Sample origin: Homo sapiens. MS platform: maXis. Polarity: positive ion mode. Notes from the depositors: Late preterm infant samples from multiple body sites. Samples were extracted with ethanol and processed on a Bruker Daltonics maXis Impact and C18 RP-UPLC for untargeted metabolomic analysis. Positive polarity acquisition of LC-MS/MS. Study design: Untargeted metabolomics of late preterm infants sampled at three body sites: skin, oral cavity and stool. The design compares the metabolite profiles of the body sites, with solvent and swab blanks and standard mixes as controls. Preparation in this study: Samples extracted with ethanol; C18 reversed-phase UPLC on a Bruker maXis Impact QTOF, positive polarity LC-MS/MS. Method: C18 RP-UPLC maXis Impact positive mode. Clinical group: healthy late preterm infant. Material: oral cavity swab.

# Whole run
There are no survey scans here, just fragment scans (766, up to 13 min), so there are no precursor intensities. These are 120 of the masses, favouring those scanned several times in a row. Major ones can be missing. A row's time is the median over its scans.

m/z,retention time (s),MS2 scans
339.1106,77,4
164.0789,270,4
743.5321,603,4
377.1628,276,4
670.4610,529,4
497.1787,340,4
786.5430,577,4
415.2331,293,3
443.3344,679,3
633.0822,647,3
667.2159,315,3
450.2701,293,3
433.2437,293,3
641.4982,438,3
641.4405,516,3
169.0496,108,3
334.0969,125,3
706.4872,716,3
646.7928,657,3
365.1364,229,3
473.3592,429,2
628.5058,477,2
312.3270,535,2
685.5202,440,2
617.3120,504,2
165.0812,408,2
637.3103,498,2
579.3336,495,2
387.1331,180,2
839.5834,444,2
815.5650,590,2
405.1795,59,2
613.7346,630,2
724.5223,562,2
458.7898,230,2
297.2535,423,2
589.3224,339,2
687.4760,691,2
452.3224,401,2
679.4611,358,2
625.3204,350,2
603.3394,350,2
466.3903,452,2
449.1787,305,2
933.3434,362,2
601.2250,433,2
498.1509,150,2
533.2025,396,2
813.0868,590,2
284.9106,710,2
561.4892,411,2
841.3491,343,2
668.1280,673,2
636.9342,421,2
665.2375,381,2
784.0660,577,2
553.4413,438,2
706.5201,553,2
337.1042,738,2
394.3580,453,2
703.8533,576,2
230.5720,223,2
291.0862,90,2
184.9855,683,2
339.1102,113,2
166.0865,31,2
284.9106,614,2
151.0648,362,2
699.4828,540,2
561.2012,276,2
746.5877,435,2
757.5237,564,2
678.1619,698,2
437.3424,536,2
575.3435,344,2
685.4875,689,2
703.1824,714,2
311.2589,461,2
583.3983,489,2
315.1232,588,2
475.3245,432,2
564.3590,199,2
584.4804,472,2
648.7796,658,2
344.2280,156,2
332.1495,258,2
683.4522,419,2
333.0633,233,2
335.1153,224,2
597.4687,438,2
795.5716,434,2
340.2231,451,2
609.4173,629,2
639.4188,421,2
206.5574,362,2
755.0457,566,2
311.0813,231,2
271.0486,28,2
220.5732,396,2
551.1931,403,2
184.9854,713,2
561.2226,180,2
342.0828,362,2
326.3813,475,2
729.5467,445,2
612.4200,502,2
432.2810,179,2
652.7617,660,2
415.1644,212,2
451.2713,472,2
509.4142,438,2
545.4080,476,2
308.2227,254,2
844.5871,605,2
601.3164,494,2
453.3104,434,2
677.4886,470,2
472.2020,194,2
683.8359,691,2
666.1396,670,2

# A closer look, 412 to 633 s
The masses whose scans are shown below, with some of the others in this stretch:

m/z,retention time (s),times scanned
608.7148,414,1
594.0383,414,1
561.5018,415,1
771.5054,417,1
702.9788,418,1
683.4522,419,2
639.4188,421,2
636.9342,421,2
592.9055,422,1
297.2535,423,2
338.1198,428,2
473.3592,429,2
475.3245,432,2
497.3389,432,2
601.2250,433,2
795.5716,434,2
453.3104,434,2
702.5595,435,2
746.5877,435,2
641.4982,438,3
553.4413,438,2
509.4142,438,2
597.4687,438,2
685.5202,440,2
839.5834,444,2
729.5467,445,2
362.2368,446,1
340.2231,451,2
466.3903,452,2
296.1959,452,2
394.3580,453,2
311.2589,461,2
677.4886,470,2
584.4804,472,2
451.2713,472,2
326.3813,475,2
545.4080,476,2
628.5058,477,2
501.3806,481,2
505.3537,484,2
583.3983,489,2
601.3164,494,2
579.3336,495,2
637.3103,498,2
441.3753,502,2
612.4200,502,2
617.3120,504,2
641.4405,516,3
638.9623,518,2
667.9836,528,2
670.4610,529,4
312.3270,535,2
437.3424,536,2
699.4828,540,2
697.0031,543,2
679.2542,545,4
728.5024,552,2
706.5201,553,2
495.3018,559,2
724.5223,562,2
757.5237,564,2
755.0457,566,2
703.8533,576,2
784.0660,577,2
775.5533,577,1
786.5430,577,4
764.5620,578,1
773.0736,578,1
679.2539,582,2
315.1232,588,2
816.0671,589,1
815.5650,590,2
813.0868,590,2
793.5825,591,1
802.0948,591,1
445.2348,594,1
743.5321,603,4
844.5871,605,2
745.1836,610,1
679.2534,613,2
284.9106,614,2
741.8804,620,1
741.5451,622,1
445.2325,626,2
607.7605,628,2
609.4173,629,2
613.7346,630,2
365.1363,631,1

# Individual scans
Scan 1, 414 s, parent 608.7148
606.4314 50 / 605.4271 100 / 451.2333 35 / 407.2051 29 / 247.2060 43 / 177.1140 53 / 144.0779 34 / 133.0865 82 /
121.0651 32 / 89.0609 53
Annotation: Fragments with one fitting formula: 133.0865 C6H13O3+, 121.0651 C8H9O+. No confident formula. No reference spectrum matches.

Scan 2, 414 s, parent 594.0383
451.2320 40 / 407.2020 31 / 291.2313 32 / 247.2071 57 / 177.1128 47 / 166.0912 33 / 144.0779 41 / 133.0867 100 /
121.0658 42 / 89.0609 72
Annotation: Fragments with one fitting formula: 133.0867 C6H13O3+, 121.0658 C8H9O+. No confident formula. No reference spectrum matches.

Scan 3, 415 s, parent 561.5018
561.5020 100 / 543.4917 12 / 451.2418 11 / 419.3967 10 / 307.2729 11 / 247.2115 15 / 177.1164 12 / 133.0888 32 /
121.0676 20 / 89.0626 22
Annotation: Precursor loses H2O to 543.4917. No confident formula. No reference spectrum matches.

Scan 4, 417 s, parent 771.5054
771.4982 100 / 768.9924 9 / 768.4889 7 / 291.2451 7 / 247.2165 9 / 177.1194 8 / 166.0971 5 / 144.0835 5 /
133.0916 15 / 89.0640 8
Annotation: Fragments with one fitting formula: 166.0971 C8H12N3O+. No confident formula. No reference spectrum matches.

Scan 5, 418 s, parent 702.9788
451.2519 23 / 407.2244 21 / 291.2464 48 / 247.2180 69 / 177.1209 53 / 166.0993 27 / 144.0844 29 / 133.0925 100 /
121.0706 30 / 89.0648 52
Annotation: No confident formula. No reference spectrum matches.

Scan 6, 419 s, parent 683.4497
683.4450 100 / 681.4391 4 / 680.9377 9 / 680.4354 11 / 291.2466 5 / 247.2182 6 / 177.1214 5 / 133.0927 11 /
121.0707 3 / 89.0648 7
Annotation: No confident formula. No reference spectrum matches.

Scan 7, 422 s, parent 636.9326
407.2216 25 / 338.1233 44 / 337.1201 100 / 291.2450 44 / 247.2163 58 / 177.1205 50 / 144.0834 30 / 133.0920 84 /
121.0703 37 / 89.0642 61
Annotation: No confident formula. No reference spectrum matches.

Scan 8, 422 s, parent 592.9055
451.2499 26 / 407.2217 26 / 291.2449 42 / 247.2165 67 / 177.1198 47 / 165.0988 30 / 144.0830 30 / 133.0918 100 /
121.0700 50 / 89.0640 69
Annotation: No confident formula. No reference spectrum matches.

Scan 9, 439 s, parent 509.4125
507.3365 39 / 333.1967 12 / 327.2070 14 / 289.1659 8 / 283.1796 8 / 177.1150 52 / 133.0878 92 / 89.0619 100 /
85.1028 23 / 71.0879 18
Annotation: No confident formula. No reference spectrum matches.

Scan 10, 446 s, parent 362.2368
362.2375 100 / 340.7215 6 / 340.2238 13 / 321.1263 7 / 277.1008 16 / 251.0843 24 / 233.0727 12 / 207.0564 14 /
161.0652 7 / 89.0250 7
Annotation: No confident formula. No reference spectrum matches.

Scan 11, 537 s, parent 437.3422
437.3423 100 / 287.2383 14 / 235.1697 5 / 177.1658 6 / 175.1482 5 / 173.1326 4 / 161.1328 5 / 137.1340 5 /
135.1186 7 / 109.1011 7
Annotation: The ion is C30H45O2+. (p = 1.00). Likely class: Prenol lipids.
Candidates for C30H44O2 [M+H]+, with the chance of each:
  CC1CCC2(C)CCC3(C)C(=CC(=O)C4C5(C)C=CC(=O)C(C)(C)C5CCC43C)C2C1C (in silico) (7%)
  CC1(C)CCC2(C)CCC3(C)C(=CC(=O)C4C5(C)C=CC(=O)C(C)(C)C5CCC43C)C2C1 (in silico) (6%)
  none of these (87%)
Fragment ions:
  437.3423: C30H45O2+ precursor
  287.2383: C20H31O+
  235.1697: C15H23O2+
  175.1482: C13H19+
  173.1326: C13H17+
  161.1328: C12H17+
  109.1011: C8H13+

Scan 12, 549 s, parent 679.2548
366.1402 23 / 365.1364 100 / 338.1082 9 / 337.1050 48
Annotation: Precursor ion composition C21H48N2O20P+; no structure assigned.

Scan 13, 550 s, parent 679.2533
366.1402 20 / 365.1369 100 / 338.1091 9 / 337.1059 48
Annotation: Precursor ion composition C21H48N2O20P+; no structure assigned.
Fragment ions:
  365.1369: C15H26O8P+

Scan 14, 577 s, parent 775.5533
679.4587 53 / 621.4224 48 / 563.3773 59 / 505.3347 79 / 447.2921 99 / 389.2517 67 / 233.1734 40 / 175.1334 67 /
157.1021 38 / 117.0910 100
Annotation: Fragments with one fitting formula: 157.1021 C12H13+. No confident formula. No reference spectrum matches.

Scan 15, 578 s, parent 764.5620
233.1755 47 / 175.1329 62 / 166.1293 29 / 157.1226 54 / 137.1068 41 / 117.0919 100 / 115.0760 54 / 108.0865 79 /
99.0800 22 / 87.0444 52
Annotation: A weak lead: PC O-36:6, C44H78NO7P, [M+H]+. This scan alone may not settle the call. (p = 0.69).
Fragment ions:
  233.1755: C12H25O4+
  175.1329: C9H19O3+
  157.1226: C9H17O2+
  117.0919: C6H13O2+
  115.0760: C6H11O2+
  99.0800: C6H11O+
  87.0444: C4H7O2+

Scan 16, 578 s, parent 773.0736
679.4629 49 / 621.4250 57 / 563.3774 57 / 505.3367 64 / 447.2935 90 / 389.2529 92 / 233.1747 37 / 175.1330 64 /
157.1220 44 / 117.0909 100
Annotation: No confident formula. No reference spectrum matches.

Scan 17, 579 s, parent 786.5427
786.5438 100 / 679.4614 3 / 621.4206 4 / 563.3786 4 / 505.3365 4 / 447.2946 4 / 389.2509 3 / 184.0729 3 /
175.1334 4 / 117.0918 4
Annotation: Appears at about the same time as scan 15, and together they fit one molecule, C44H78NO7P, as [M+H]+ there and [M+Na]+ here. So this ion is probably C44H78NNaO7P+.

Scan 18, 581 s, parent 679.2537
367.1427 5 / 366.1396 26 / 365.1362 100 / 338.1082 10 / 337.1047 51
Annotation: Formula only (level 4): ion C21H48N2O20P+; adduct uncertain.

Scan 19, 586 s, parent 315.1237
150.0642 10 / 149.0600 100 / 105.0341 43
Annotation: Likely Diethylene glycol dibenzoate, O=C(OCCOCCOC(=O)c1ccccc1)c1ccccc1 or a close isomer (C18H18O5, [M+H]+). (p = 0.89).
Candidates for C18H18O5 [M+H]+, with the chance of each:
  Diethylene glycol dibenzoate, O=C(OCCOCCOC(=O)c1ccccc1)c1ccccc1 (42%)
  none of these (58%)
Fragment ions:
  149.0600: C9H9O2+
  105.0341: C7H5O+

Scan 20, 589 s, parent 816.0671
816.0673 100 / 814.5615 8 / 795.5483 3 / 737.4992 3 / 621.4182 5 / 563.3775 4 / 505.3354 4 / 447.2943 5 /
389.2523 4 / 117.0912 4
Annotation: Fragments with one fitting formula: 117.0912 C6H13O2+. No confident formula. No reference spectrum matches.

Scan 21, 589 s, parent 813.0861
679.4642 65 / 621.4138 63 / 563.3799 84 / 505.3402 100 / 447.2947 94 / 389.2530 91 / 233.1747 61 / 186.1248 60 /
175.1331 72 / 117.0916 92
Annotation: Fragments with one fitting formula: 117.0916 C6H13O2+. No confident formula. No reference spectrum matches.

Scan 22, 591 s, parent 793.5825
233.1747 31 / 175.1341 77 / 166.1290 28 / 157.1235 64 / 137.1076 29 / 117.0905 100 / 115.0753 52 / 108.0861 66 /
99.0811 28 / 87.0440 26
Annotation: Fragments with one fitting formula: 137.1076 C8H13N2+, 99.0811 C6H11O+, 87.0440 C4H7O2+. No confident formula. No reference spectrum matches.

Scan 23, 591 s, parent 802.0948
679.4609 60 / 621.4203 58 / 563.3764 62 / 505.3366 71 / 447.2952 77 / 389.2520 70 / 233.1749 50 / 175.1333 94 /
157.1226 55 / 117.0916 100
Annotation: Fragments with one fitting formula: 157.1226 C9H17O2+, 117.0916 C6H13O2+. No confident formula. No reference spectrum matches.

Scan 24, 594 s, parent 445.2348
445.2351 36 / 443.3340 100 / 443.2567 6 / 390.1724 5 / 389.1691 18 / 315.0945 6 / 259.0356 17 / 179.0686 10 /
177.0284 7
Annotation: Tentative composition C20H39NaO7P+. Some main peaks are unassigned, so the spectrum may be mixed.

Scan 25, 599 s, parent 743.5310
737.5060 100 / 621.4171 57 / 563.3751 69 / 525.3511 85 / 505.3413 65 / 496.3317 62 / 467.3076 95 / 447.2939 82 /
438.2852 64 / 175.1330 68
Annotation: No confident formula. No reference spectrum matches.

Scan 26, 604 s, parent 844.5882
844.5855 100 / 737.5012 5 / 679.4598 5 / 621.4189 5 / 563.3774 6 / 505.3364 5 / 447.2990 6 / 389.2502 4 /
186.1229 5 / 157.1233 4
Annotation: Fragments with one fitting formula: 157.1233 C9H17O2+. No confident formula. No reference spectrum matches.

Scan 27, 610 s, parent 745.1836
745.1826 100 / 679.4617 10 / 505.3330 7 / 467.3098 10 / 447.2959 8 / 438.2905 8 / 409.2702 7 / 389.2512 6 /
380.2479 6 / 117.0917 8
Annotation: Fragments with one fitting formula: 117.0917 C6H13O2+. No confident formula. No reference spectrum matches.

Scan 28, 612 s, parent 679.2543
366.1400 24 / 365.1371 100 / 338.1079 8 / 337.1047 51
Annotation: Tentative formulas, best first: C26H44N2NaO17+, score 0.13; C28H43N2O17+, score 0.10. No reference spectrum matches.

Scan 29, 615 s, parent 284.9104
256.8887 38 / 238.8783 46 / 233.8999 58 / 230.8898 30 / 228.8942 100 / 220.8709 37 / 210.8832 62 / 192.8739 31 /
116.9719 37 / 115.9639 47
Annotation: Reads as inorganic or metal-containing ion. (p = 0.80)

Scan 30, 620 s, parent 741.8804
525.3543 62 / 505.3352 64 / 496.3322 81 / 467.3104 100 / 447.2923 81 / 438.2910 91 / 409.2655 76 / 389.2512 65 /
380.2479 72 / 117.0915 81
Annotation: Fragments with one fitting formula: 117.0915 C6H13O2+. No confident formula. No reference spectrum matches.

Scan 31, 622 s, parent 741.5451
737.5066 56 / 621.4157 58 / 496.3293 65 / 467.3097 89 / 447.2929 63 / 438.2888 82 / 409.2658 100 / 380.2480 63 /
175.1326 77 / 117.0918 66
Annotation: Fragments with one fitting formula: 117.0918 C6H13O2+. No confident formula. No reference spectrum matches.

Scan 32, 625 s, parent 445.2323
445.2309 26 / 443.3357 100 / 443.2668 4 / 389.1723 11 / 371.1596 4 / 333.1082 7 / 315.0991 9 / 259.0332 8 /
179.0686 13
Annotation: Tentative composition C20H39NaO7P+. Some main peaks are unassigned, so the spectrum may be mixed.

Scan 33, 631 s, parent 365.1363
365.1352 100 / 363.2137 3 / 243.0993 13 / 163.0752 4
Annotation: Tentative composition C20H22NaO5+. (p = 0.90).
Fragment ions:
  365.1352: C20H22NaO5+ precursor
  243.0993: C13H16NaO3+
  163.0752: C10H11O2+

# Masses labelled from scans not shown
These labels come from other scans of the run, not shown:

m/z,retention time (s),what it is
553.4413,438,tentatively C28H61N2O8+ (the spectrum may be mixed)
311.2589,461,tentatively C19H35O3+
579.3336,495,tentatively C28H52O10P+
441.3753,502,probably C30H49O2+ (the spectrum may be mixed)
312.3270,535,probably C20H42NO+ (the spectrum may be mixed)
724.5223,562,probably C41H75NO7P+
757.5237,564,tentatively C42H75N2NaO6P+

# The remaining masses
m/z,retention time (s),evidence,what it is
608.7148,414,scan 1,no label
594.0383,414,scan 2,no label
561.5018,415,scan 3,no label
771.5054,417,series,"probably a PEG-type polymer or detergent, one of a series with steps of C2H4O"
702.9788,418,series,"probably a PEG-type polymer or detergent, one of a series with steps of C2H4O"
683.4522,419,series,"probably a PEG-type polymer or detergent, one of a series with steps of C2H4O"
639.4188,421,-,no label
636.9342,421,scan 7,no label
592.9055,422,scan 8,no label
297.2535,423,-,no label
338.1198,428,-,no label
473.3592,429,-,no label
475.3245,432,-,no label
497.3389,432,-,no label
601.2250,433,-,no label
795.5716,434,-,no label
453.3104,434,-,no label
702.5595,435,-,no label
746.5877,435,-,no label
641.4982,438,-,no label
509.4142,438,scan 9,no label
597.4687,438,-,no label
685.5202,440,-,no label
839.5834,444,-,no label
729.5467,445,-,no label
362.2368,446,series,"probably a PEG-type polymer or detergent, one of a series with steps of C2H4O"
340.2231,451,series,"probably a PEG-type polymer or detergent, one of a series with steps of C2H4O"
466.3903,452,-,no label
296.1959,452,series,"probably a PEG-type polymer or detergent, one of a series with steps of C2H4O"
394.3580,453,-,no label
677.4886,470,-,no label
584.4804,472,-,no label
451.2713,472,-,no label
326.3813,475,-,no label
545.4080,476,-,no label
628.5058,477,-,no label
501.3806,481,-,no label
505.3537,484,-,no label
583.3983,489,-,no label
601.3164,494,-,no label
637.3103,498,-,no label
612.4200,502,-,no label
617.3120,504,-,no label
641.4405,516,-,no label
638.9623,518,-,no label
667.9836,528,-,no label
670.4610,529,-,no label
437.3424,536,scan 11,C30H45O2+
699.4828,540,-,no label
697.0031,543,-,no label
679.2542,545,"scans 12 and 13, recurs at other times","C21H48N2O20P+ (perhaps background, or a peak's tail)"
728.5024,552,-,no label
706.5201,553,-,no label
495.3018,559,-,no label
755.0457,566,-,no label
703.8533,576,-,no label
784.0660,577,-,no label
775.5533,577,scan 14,no label
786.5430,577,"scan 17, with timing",probably [M+Na]+ of the molecule that gives 764.5620 (tentatively PC O-36:6)
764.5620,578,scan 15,"tentatively PC O-36:6, C44H78NO7P [M+H]+"
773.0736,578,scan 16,no label
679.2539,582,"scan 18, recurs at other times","C21H48N2O20P+ (perhaps background, or a peak's tail)"
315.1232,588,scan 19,"likely Diethylene glycol dibenzoate or an isomer, C18H18O5 [M+H]+, usually a lab contaminant"
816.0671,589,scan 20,no label
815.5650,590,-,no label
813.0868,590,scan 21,no label
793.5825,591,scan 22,no label
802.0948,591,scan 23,no label
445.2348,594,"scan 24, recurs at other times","tentatively C20H39NaO7P+ (the spectrum may be mixed) (perhaps background, or a peak's tail)"
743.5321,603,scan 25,no label
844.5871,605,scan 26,no label
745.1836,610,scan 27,no label
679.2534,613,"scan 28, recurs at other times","no label (perhaps background, or a peak's tail)"
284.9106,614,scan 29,probably an inorganic or metal-containing ion
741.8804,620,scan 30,no label
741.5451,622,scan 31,no label
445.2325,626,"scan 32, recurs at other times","tentatively C20H39NaO7P+ (the spectrum may be mixed) (perhaps background, or a peak's tail)"
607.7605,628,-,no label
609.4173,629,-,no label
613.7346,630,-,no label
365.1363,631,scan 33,tentatively C20H22NaO5+

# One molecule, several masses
- At 578 s, 2 masses probably come from one molecule, tentatively PC O-36:6 (C44H78NO7P): 764.5620 [M+H]+ and 786.5430 [M+Na]+.